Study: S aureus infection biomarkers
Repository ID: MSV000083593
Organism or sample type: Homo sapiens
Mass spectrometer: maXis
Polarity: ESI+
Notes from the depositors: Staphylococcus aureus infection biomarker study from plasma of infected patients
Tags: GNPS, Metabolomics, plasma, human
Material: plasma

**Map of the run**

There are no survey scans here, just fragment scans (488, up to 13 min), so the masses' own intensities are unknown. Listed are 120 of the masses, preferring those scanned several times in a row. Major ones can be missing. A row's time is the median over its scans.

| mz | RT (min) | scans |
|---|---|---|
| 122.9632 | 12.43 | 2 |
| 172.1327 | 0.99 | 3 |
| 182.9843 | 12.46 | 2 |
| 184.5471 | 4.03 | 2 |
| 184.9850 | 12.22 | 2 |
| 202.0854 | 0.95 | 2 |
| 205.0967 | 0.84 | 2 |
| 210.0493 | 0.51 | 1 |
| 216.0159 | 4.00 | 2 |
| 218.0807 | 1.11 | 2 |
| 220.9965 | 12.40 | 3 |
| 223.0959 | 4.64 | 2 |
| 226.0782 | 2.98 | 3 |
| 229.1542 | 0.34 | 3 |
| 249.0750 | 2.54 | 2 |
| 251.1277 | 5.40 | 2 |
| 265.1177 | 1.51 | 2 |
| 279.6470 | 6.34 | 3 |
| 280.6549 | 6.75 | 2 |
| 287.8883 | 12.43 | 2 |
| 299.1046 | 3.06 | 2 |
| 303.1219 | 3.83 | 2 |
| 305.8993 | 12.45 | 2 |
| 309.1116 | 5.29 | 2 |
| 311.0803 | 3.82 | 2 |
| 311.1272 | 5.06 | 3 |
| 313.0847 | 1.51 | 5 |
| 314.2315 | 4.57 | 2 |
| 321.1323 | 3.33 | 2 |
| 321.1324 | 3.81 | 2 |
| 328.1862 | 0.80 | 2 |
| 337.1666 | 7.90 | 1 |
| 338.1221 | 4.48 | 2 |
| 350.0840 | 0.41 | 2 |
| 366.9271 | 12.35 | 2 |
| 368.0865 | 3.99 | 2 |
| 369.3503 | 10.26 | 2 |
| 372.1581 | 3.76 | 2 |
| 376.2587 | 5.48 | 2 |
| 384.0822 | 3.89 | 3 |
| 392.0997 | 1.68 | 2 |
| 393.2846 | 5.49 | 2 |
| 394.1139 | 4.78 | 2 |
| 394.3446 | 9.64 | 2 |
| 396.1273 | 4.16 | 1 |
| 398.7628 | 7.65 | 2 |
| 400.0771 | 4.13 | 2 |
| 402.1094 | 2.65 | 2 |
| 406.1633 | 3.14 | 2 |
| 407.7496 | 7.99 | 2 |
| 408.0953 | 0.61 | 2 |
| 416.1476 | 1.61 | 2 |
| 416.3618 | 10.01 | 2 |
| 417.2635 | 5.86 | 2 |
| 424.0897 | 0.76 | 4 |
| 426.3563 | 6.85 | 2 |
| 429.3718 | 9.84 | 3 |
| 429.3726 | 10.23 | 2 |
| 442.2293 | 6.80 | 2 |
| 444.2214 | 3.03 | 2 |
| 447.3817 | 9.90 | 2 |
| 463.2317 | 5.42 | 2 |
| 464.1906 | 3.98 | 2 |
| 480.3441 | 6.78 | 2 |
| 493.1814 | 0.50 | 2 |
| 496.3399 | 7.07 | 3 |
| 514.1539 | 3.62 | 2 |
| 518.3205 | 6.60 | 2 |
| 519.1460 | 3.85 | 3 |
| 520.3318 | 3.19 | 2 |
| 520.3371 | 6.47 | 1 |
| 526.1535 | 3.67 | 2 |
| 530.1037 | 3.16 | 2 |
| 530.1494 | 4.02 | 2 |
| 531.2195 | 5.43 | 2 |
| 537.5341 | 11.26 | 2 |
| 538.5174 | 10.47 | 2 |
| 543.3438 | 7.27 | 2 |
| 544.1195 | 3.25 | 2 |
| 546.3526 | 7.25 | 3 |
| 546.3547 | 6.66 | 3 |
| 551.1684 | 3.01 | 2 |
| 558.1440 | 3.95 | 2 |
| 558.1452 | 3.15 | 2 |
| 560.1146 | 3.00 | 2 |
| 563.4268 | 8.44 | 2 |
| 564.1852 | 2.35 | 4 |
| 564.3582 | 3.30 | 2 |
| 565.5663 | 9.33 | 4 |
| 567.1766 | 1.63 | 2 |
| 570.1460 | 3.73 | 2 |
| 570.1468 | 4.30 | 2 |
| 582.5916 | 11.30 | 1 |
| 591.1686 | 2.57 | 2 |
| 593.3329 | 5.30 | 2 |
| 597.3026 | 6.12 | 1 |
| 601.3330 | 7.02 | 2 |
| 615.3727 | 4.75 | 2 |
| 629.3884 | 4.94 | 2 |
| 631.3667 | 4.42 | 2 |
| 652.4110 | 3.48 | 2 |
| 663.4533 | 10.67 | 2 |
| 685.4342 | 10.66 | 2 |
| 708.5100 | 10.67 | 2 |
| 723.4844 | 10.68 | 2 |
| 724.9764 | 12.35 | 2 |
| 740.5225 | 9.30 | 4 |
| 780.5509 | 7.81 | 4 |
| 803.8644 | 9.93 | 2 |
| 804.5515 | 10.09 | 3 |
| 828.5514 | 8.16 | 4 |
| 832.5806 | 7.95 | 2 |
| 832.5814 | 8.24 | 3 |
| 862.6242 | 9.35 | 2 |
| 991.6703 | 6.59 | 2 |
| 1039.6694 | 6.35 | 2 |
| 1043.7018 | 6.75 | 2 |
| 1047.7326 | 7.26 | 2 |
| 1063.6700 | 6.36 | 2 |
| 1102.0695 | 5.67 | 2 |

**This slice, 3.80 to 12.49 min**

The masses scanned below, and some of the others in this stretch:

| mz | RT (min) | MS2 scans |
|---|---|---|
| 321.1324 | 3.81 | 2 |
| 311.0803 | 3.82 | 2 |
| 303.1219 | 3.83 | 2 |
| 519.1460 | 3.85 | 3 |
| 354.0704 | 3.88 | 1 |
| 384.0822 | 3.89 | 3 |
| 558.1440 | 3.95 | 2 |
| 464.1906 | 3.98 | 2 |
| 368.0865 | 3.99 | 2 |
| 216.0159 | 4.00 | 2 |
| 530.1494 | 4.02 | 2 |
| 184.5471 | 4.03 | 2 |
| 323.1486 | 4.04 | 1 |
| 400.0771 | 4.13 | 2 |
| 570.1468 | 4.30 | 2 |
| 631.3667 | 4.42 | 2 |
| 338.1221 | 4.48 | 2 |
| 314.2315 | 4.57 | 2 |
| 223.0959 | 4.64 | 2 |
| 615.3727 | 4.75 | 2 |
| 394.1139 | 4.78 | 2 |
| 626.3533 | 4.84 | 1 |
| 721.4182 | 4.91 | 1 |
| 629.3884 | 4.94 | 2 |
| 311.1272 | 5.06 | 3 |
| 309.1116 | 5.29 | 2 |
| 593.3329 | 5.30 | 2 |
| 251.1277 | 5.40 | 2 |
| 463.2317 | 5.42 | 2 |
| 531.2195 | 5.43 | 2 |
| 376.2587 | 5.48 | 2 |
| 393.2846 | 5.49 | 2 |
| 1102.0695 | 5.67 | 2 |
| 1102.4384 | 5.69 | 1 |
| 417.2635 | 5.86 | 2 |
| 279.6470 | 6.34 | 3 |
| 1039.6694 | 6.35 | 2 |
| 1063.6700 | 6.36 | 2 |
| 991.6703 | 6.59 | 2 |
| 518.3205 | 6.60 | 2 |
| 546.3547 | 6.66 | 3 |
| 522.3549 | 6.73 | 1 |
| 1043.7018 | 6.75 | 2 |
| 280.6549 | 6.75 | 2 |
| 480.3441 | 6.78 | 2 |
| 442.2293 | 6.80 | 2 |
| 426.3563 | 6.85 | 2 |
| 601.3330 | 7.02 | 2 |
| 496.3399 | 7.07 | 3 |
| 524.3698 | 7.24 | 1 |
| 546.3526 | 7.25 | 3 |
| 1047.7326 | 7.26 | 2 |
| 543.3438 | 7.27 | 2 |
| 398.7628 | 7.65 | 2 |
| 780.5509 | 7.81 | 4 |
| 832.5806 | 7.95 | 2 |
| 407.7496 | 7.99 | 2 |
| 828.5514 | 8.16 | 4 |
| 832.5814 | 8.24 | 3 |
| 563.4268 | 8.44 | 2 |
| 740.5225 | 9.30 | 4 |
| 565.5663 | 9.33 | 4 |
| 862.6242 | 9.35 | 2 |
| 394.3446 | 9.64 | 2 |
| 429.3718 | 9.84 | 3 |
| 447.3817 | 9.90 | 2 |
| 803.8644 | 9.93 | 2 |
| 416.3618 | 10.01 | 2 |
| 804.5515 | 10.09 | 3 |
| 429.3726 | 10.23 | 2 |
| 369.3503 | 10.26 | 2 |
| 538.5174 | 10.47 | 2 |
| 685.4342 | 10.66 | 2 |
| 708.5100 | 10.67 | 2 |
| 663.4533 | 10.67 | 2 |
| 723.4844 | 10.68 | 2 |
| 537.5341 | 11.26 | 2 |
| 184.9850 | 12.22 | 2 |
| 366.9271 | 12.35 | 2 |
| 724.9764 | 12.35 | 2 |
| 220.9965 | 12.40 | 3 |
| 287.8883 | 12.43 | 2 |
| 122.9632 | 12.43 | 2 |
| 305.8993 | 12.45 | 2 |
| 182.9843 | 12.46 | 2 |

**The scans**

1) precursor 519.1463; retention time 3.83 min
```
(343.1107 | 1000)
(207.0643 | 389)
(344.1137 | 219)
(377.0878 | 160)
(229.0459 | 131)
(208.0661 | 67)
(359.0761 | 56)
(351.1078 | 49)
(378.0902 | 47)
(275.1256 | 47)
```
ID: Composition C23H28NaO12+; not identified further. Much of the strong signal is not assigned to this ion.

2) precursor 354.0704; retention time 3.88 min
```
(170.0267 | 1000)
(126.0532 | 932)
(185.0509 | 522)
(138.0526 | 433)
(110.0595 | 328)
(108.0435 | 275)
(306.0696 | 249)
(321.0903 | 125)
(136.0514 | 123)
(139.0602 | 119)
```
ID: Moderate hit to 4'-O-Demethyl pantoprazole sulfide, COc1c(CSc2nc3ccc(OC(F)F)cc3[nH]2)[nH]ccc1=O; C15H13F2N3O3S as [M+H]+. The formula is firmer than the structure.
Peaks:
- 108.0435 C6H6NO+
- 110.0595 C6H8NO+
- 126.0532 C6H8NO2+
- 321.0903 C15H13F2N3O3+•

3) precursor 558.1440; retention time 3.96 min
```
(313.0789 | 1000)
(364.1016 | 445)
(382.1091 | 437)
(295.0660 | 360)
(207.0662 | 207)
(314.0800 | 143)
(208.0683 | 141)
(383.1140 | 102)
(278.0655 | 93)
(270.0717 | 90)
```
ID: Ion formula probably C22H23F3N5O9+.

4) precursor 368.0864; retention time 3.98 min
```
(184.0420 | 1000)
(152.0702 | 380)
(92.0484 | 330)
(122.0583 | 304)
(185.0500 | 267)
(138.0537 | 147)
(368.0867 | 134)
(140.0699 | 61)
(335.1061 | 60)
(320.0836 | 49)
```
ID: Pantoprazole sulfide, C16H15F2N3O3S, [M+H]+, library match (level 2). SMILES COc1ccnc(CSc2nc3cc(OC(F)F)ccc3[nH]2)c1OC.
Peaks:
- 92.0484 C6H6N+
- 138.0537 C7H8NO2+ (*c1nccc(OC)c1OC)
- 320.0836 C15H12F2N3O3+
- 368.0867 C16H16F2N3O3S+ (precursor)

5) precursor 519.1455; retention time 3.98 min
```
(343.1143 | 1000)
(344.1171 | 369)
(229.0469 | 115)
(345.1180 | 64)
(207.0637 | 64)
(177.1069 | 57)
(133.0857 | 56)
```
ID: [M+Na]+ of C23H28O12; a weak lead is mycophenolic acid acyl glucuronide, COc1c(C)c2c(c(O)c1CC=C(C)CCC(=O)OC1OC(C(=O)O)C(O)C(O)C1O)C(=O)OC2 or something close to it.
Peaks:
- 133.0857 C6H13O3+
- 207.0637 C11H11O4+
- 343.1143 C17H20NaO6+

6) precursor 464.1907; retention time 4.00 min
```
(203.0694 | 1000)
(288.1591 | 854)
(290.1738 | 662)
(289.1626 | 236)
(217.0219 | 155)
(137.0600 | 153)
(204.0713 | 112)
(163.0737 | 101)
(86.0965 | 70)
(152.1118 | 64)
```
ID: Likely formula C23H29NO9 ([M+H]+, ion C23H30NO9+). Likely class: Organooxygen compounds.
Peaks:
- 86.0965 C5H12N+
- 137.0600 C8H9O2+
- 163.0737 C10H11O2+
- 203.0694 C12H11O3+
- 217.0219 C7H7NO7+•
- 288.1591 C17H22NO3+
- 290.1738 C17H24NO3+
Structure candidates for C23H29NO9 [M+H]+, most likely first:
- COc1cc(C=CC=CC(=O)N2CCCCC2)ccc1OC1OC(C(=O)O)C(O)C(O)C1O (in silico), p=20%
- other, p=80%

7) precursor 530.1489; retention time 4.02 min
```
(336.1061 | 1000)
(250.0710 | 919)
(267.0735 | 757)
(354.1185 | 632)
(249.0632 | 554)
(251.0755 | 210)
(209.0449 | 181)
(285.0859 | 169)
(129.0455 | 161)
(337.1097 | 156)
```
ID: No formula scored well. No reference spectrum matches.

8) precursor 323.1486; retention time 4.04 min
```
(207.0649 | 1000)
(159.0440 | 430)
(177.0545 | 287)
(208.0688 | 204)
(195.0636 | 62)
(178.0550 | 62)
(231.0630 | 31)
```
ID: [M+H]+ of C17H22O6; best candidate, uncertain: Mycophendic acid, COc1c(C)c2c(c(O)c1CCC(C)CCC(=O)O)C(=O)OC2. Likely class: Isocoumarans.
Peaks:
- 159.0440 C10H7O2+
- 177.0545 C10H9O3+
- 195.0636 C10H11O4+
- 207.0649 C11H11O4+
Structure candidates for C17H22O6 [M+H]+, most likely first:
- Mycophendic acid, COc1c(C)c2c(c(O)c1CCC(C)CCC(=O)O)C(=O)OC2, p=51%
- COc1c(C)c2c(c(O)c1CCCCCCC(=O)O)C(=O)OC2, p=4%
- other, p=45%

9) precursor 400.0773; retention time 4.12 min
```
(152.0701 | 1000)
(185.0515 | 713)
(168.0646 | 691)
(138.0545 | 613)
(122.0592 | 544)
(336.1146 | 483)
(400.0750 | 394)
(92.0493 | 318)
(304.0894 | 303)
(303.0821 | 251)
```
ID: Likely COc1ccnc(CS(=O)(=O)c2nc3ccc(OC(F)F)cc3[nH]2)c1OC (C16H15F2N3O5S, [M+H]+). Likely class: Benzimidazoles.
Peaks:
- 122.0592 C7H8NO+
- 185.0515 C8H7F2N2O+ (*c1nc2ccc(OC(F)F)cc2[nH]1)
- 336.1146 C16H16F2N3O3+
- 400.0750 C16H16F2N3O5S+ (precursor)
Structure candidates for C16H15F2N3O5S [M+H]+, most likely first:
- COc1ccnc(CS(=O)(=O)c2nc3ccc(OC(F)F)cc3[nH]2)c1OC, p=80%
- other, p=20%

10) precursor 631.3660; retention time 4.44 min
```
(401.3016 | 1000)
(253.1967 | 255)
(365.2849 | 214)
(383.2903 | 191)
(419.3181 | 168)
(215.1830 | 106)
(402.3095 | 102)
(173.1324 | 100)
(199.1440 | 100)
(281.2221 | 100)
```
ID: Low-mass fragments fit 173.1324 C13H17+. No formula scored well. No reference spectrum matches.

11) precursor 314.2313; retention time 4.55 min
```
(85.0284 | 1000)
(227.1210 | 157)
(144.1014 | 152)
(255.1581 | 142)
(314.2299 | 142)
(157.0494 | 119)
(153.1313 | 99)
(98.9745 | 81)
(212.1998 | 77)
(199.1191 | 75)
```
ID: Fragments are those of a acylcarnitine. Mass fits CAR 10:1, C17H31NO4, as [M+H]+.
Peaks:
- 85.0284 C4H5O2+
- 144.1014 C7H14NO2+
- 157.0494 C7H9O4+
- 212.1998 C13H26NO+
- 255.1581 C14H23O4+
- 314.2299 C17H32NO4+ (precursor)

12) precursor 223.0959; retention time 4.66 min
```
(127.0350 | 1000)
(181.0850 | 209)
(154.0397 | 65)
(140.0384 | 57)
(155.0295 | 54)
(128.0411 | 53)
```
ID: Ion formula probably C12H15O4+. Much of the strong signal is not assigned to this ion.

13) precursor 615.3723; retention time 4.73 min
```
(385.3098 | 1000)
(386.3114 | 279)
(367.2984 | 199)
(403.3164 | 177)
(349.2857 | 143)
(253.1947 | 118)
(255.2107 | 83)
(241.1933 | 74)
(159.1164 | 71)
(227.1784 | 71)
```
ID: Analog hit: Cholic acid glucuronide | CC(CCC(=O)O)C1CCC2C3C(O)CC4CC(OC5OC(C(=O)O)C(O)C(O)C5O)CCC4(C)C3CC(O)C12C | [M+H]+ | delta +30.0470 | +C2H6. Likely C32H54O11, observed as [M+H]+. The formula is firmer than the structure.
Peaks:
- 159.1164 C12H15+
- 227.1784 C17H23+
- 241.1933 C18H25+
- 255.2107 C19H27+
- 385.3098 C26H41O2+
- 403.3164 C26H43O3+

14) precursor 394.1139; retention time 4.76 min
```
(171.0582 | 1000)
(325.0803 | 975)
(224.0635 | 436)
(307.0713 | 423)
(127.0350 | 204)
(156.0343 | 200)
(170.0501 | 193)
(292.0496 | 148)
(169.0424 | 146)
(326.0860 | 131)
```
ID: No formula scored well. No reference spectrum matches.

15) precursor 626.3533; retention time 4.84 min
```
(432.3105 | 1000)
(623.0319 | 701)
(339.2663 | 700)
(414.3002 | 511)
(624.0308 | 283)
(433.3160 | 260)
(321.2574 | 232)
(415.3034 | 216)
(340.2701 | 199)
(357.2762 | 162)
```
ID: Likely formula C32H51NO11 ([M+H]+, ion C32H52NO11+). Likely class: Steroids and steroid derivatives.
Peaks:
- 321.2574 C24H33+
- 339.2663 C24H35O+
- 357.2762 C24H37O2+
- 414.3002 C26H40NO3+
- 432.3105 C26H42NO4+
Structure candidates for C32H51NO11 [M+H]+, most likely first:
- Glycochenodeoxycholic acid 3-glucuronide, CC(CCC(=O)NCC(=O)O)C1CCC2C3C(O)CC4CC(OC5OC(C(=O)O)C(O)C(O)C5O)CCC4(C)C3CCC12C, p=23%
- CC(CCC(=O)NCC(=O)O)C1CCC2C3CCC4CC(OC5OC(C(=O)O)C(O)C(O)C5O)CCC4(C)C3CC(O)C12C (in silico), p=8%
- other, p=69%

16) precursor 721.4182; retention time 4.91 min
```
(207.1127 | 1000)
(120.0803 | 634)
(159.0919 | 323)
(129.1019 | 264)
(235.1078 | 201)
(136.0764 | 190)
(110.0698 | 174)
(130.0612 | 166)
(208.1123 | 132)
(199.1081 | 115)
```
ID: Low-mass fragments fit 129.1019 C6H13N2O+, 120.0803 C8H10N+. Possible markers: 120.0803 (phenylalanine immonium). No formula scored well. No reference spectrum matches.

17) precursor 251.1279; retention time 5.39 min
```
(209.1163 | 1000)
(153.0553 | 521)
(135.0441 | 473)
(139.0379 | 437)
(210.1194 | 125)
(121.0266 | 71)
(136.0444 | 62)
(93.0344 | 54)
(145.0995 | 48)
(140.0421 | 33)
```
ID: Likely formula C14H18O4 ([M+H]+, ion C14H19O4+).
Peaks:
- 135.0441 C8H7O2+
- 139.0379 C7H7O3+
- 145.0995 C11H13+
- 209.1163 C12H17O3+

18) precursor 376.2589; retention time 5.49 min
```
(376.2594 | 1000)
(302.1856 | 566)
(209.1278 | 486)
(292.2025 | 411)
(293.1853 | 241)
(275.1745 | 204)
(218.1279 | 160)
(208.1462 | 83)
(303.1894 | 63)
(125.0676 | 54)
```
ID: Likely CC(C)(C)C(=O)Nc1cc(NC(=O)C(C)(C)C)cc(NC(=O)C(C)(C)C)c1 (C21H33N3O3, [M+H]+). Likely class: Benzene and substituted derivatives.
Peaks:
- 209.1278 C11H17N2O2+
- 218.1279 C12H16N3O+
- 275.1745 C16H23N2O2+ (*c1cc(NC(=O)C(C)(C)C)cc(NC(=O)C(C)(C)C)c1)
- 292.2025 C18H28O3+•
- 293.1853 C16H25N2O3+
- 302.1856 C17H24N3O2+
- 376.2594 C21H34N3O3+ (precursor)
Structure candidates for C21H33N3O3 [M+H]+, most likely first:
- CC(C)(C)C(=O)Nc1cc(NC(=O)C(C)(C)C)cc(NC(=O)C(C)(C)C)c1, p=70%
- other, p=30%

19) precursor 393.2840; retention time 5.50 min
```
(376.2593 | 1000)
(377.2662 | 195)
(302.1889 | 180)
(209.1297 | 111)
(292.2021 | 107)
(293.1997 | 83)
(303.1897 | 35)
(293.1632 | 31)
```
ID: Comes out with scan 18, and together they fit one molecule, C21H33N3O3, as [M+H]+ there and [M+NH4]+ here. [M+NH4]+ of C21H33N3O3; best candidate, uncertain: CC(C)(C)C(=O)Nc1cc(NC(=O)C(C)(C)C)cc(NC(=O)C(C)(C)C)c1.
Peaks:
- 293.1997 C20H25N2+
- 376.2593 C21H34N3O3+
- 377.2662 C21H35N3O3+•
Structure candidates for C21H33N3O3 [M+NH4]+, most likely first:
- CC(C)(C)C(=O)Nc1cc(NC(=O)C(C)(C)C)cc(NC(=O)C(C)(C)C)c1, p=64%
- N-[3,5-bis(2-methylbutanoylamino)phenyl]-2-methylbutanamide, CCC(C)C(=O)Nc1cc(NC(=O)C(C)CC)cc(NC(=O)C(C)CC)c1, p=5%
- other, p=31%

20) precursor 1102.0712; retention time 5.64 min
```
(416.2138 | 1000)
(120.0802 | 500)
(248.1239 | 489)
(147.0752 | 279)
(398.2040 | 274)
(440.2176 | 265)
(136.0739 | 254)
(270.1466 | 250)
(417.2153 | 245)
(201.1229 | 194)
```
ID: Low-mass fragments fit 147.0752 C5H11N2O3+, 120.0802 C8H10N+. Possible markers: 120.0802 (phenylalanine immonium). No formula scored well. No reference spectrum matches.

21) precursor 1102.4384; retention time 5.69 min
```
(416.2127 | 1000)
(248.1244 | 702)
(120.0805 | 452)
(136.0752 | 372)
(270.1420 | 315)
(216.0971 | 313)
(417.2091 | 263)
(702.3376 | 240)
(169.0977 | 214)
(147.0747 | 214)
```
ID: Low-mass fragments fit 147.0747 C5H11N2O3+, 120.0805 C8H10N+. Possible markers: 120.0805 (phenylalanine immonium). No formula scored well. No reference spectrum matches.

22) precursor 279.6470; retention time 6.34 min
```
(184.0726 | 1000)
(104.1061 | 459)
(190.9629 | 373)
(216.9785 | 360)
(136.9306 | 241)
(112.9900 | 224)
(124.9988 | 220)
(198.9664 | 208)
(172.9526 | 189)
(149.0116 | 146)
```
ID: No formula scored well. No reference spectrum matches.

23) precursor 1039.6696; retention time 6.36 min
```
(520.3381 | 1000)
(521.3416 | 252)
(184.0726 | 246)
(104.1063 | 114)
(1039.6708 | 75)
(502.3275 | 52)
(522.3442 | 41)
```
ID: Ion formula probably C52H101N2O14P2+. Much of the strong signal is not assigned to this ion.

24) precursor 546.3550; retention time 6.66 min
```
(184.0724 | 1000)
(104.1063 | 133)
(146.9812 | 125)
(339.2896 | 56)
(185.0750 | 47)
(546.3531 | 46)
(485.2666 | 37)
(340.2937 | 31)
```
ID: Likely the lipid LPC 20:3 (C28H52NO7P, [M+H]+).
Peaks:
- 104.1063 C5H14NO+
- 184.0724 C5H15NO4P+
- 339.2896 C21H39O3+
- 546.3531 C28H53NO7P+ (precursor)

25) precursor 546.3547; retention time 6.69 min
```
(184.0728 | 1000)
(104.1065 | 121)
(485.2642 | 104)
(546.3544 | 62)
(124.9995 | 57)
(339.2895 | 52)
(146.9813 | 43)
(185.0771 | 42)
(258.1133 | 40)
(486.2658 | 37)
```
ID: Likely the lipid LPC 20:3 (C28H52NO7P, [M+H]+).
Peaks:
- 104.1065 C5H14NO+
- 124.9995 C2H6O4P+
- 184.0728 C5H15NO4P+
- 339.2895 C21H39O3+
- 546.3544 C28H53NO7P+ (precursor)

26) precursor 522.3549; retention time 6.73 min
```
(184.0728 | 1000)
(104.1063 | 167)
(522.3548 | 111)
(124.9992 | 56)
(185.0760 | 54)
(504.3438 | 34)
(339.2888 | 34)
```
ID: Lipid: LPC 18:1 (C26H52NO7P, [M+H]+).
Peaks:
- 104.1063 C5H14NO+
- 124.9992 C2H6O4P+
- 184.0728 C5H15NO4P+
- 522.3548 C26H53NO7P+ (precursor)

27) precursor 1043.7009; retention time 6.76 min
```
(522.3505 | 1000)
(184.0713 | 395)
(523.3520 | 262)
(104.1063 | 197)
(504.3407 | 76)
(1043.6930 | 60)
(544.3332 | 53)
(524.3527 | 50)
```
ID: Comes out with scan 26, and together they fit one molecule, C26H52NO7P, as [M+H]+ there and [2M+H]+ here. So this ion is probably C52H105N2O14P2+.

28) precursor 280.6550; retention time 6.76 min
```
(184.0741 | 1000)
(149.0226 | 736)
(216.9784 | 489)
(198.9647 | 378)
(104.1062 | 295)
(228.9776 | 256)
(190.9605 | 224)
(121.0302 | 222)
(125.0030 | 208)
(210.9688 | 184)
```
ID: No formula scored well. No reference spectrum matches.

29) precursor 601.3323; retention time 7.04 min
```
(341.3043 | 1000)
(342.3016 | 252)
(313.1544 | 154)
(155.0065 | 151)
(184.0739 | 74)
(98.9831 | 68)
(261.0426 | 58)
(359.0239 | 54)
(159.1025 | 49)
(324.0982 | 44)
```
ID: Likely the lipid LPI 18:0 (C27H53O12P, [M+H]+).
Peaks:
- 98.9831 H4O4P+
- 313.1544 C16H26O4P+
- 341.3043 C21H41O3+

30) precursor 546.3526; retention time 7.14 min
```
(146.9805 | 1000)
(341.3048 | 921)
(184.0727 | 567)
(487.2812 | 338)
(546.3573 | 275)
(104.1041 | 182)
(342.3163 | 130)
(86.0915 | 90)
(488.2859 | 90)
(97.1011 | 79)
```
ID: Likely the lipid LPC 18:0 (C26H54NO7P, [M+Na]+).
Peaks:
- 97.1011 C7H13+
- 146.9805 C2H5NaO4P+
- 341.3048 C21H41O3+

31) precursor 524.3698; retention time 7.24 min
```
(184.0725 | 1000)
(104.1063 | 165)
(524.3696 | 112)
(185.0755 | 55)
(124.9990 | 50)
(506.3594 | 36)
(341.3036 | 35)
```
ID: Elutes with scan 30, and the two masses fit one molecule, C26H54NO7P, as [M+Na]+ there and [M+H]+ here. LPC 18:0, C26H54NO7P, [M+H]+; lysophosphatidylcholine by its class-specific fragments.
Peaks:
- 104.1063 C5H14NO+
- 124.9990 C2H6O4P+
- 184.0725 C5H15NO4P+
- 524.3696 C26H55NO7P+ (precursor)

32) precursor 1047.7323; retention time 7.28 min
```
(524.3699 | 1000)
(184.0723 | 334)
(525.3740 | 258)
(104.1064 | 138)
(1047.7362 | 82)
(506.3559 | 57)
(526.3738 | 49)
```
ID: Comes out with scan 30, and together they fit one molecule, C26H54NO7P, as [M+Na]+ there and [2M+H]+ here. So this ion is probably C52H109N2O14P2+.

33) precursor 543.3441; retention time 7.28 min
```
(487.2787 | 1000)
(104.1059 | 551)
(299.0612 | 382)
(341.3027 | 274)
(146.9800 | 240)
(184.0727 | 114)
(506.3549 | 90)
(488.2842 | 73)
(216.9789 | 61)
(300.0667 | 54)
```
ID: Mass differences fit C4H8 to 487.2787. Low-mass fragments fit 104.1059 C5H14NO+. Possible markers: 104.1059 (choline). No formula scored well. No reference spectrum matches.

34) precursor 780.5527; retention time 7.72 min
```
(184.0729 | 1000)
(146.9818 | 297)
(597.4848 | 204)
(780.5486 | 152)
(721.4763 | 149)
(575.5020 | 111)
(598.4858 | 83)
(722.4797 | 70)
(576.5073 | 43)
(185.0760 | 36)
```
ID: Ion formula probably C42H80NNaO8P+.
Peaks:
- 146.9818 C2H5NaO4P+
- 575.5020 C37H67O4+
- 721.4763 C39H71NaO8P+
- 780.5486 C42H80NNaO8P+ (precursor)

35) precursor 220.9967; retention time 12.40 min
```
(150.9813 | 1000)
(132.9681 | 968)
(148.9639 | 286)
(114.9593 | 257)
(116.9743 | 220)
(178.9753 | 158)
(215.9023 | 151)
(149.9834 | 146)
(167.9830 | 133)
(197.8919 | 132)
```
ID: Reads as inorganic or metal-containing ion.

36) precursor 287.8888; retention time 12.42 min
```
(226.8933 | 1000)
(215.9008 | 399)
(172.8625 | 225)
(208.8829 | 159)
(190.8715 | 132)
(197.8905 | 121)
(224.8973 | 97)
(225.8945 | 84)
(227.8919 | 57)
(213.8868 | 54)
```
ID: Reads as inorganic or metal-containing ion.

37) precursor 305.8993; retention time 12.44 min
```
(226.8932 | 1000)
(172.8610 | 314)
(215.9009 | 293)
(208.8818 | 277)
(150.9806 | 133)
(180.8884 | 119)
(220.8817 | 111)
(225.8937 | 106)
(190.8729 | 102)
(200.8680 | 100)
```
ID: Reads as inorganic or metal-containing ion.

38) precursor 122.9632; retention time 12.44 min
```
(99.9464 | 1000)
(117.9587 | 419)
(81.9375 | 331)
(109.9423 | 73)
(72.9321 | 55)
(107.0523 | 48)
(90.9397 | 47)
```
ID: Reads as inorganic or metal-containing ion.

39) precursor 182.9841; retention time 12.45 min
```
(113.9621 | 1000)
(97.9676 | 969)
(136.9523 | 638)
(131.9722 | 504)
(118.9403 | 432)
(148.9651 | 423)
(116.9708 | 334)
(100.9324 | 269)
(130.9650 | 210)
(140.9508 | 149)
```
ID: Reads as inorganic or metal-containing ion.

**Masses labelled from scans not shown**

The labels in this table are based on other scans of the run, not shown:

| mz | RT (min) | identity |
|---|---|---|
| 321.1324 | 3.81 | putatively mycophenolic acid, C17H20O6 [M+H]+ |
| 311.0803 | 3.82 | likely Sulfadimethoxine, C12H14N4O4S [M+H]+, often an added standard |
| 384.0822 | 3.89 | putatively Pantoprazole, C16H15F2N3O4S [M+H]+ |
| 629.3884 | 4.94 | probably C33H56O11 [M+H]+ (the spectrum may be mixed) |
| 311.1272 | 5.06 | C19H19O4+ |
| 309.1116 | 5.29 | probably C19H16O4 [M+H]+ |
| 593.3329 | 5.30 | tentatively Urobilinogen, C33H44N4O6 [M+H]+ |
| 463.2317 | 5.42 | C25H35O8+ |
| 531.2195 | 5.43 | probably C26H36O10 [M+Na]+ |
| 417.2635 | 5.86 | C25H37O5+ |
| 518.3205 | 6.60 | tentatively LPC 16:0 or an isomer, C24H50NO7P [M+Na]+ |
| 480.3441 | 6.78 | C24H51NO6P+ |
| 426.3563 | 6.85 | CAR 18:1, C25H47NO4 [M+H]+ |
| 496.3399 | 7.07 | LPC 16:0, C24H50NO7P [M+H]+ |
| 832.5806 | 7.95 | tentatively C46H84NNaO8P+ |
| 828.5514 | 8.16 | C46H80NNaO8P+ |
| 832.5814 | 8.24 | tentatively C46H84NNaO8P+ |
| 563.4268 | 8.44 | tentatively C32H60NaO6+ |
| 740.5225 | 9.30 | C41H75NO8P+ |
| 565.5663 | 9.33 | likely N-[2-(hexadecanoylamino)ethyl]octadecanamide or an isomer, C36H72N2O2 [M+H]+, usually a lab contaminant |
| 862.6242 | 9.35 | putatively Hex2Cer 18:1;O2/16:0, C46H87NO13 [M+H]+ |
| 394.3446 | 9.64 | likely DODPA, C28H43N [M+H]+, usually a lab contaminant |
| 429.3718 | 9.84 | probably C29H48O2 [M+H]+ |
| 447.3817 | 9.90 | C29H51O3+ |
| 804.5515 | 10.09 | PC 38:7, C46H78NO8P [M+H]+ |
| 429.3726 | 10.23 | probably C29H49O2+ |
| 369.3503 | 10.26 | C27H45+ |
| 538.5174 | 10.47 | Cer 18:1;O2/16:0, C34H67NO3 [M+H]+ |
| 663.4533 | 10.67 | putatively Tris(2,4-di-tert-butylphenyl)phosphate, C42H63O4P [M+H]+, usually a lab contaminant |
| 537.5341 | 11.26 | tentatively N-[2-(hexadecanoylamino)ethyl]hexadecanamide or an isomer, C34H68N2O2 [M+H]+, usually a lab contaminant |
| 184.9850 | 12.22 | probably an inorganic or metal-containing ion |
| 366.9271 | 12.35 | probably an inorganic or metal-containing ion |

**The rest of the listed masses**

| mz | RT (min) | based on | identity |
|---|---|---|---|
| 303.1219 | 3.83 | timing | probably [M+H-H2O]+ of the molecule that gives 321.1324 (putatively mycophenolic acid) |
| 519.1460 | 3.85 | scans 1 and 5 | tentatively mycophenolic acid acyl glucuronide or an isomer, C23H28O12 [M+Na]+ |
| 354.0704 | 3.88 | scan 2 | tentatively 4'-O-Demethyl pantoprazole sulfide or an isomer, C15H13F2N3O3S [M+H]+ |
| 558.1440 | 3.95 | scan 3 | tentatively C22H23F3N5O9+ |
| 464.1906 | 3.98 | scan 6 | probably C23H29NO9 [M+H]+ |
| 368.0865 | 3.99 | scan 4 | putatively Pantoprazole sulfide, C16H15F2N3O3S [M+H]+ |
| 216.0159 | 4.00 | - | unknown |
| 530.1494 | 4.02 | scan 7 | unknown |
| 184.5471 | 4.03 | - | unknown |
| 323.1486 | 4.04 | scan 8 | tentatively Mycophendic acid, C17H22O6 [M+H]+ |
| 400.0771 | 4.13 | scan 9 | likely COc1ccnc(CS(=O)(=O)c2nc3ccc(OC(F)F)cc3[nH]2)c1OC, C16H15F2N3O5S [M+H]+ |
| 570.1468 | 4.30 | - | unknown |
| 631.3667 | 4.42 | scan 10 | unknown |
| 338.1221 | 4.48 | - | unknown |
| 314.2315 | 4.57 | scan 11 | CAR 10:1, C17H31NO4 [M+H]+ |
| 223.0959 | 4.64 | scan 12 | tentatively C12H15O4+ (the spectrum may be mixed) |
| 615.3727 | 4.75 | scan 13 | probably C32H54O11 [M+H]+ |
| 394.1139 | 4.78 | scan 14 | unknown |
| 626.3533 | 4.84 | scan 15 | probably C32H51NO11 [M+H]+ |
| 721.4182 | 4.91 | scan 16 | unknown |
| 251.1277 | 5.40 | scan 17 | probably C14H18O4 [M+H]+ |
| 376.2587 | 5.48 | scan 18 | likely CC(C)(C)C(=O)Nc1cc(NC(=O)C(C)(C)C)cc(NC(=O)C(C)(C)C)c1, C21H33N3O3 [M+H]+, usually a lab contaminant |
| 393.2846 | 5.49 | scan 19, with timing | probably [M+NH4]+ of the molecule that gives 376.2587 (C21H33N3O3), usually a lab contaminant |
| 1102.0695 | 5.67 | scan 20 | unknown |
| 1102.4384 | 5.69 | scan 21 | unknown |
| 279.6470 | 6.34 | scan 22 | unknown |
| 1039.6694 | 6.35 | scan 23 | tentatively C52H101N2O14P2+ (the spectrum may be mixed) |
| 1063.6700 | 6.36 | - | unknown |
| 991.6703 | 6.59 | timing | probably [2M+H]+ of the molecule that gives 518.3205 (tentatively LPC 16:0 or an isomer) |
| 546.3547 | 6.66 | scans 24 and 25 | likely LPC 20:3, C28H52NO7P [M+H]+ |
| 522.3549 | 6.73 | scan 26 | LPC 18:1, C26H52NO7P [M+H]+ |
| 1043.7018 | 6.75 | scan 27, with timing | probably [2M+H]+ of the molecule that gives 522.3549 (LPC 18:1) |
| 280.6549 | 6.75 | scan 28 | unknown |
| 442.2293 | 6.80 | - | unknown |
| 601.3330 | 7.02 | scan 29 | likely LPI 18:0, C27H53O12P [M+H]+ |
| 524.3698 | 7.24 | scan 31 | LPC 18:0, C26H54NO7P [M+H]+ |
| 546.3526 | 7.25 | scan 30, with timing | probably [M+Na]+ of the molecule that gives 524.3698 (LPC 18:0) |
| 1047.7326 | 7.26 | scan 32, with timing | probably [2M+H]+ of the molecule that gives 524.3698 (LPC 18:0) |
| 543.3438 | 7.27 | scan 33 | unknown |
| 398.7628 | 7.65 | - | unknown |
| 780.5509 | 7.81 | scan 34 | tentatively C42H80NNaO8P+ |
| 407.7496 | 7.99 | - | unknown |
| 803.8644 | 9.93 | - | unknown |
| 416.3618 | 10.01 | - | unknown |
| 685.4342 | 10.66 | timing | probably [M+Na]+ of the molecule that gives 663.4533 (putatively Tris(2,4-di-tert-butylphenyl)phosphate), usually a lab contaminant |
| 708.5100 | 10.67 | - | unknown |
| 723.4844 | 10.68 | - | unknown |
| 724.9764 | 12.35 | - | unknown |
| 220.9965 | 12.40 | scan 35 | probably an inorganic or metal-containing ion |
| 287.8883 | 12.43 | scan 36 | probably an inorganic or metal-containing ion |
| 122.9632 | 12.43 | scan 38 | probably an inorganic or metal-containing ion |
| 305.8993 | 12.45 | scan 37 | probably an inorganic or metal-containing ion |
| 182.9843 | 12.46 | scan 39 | probably an inorganic or metal-containing ion |

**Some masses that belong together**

- At 3.81 min, 2 masses probably come from one molecule, putatively mycophenolic acid (C17H20O6): 321.1324 [M+H]+ and 303.1219 [M+H-H2O]+.
- At 5.48 min, 2 masses probably come from one molecule, likely CC(C)(C)C(=O)Nc1cc(NC(=O)C(C)(C)C)cc(NC(=O)C(C)(C)C)c1 (C21H33N3O3), usually a lab contaminant: 376.2587 [M+H]+ and 393.2846 [M+NH4]+.
- At 6.60 min, 2 masses probably come from one molecule, tentatively LPC 16:0 or an isomer (C24H50NO7P): 518.3205 [M+Na]+ and 991.6703 [2M+H]+.
- At 6.73 min, 2 masses probably come from one molecule, LPC 18:1 (C26H52NO7P): 522.3549 [M+H]+ and 1043.7018 [2M+H]+.
- At 7.24 min, 3 masses probably come from one molecule, LPC 18:0 (C26H54NO7P): 524.3698 [M+H]+, 546.3526 [M+Na]+ and 1047.7326 [2M+H]+.
- At 10.67 min, 2 masses probably come from one molecule, putatively Tris(2,4-di-tert-butylphenyl)phosphate (C42H63O4P), usually a lab contaminant: 663.4533 [M+H]+ and 685.4342 [M+Na]+.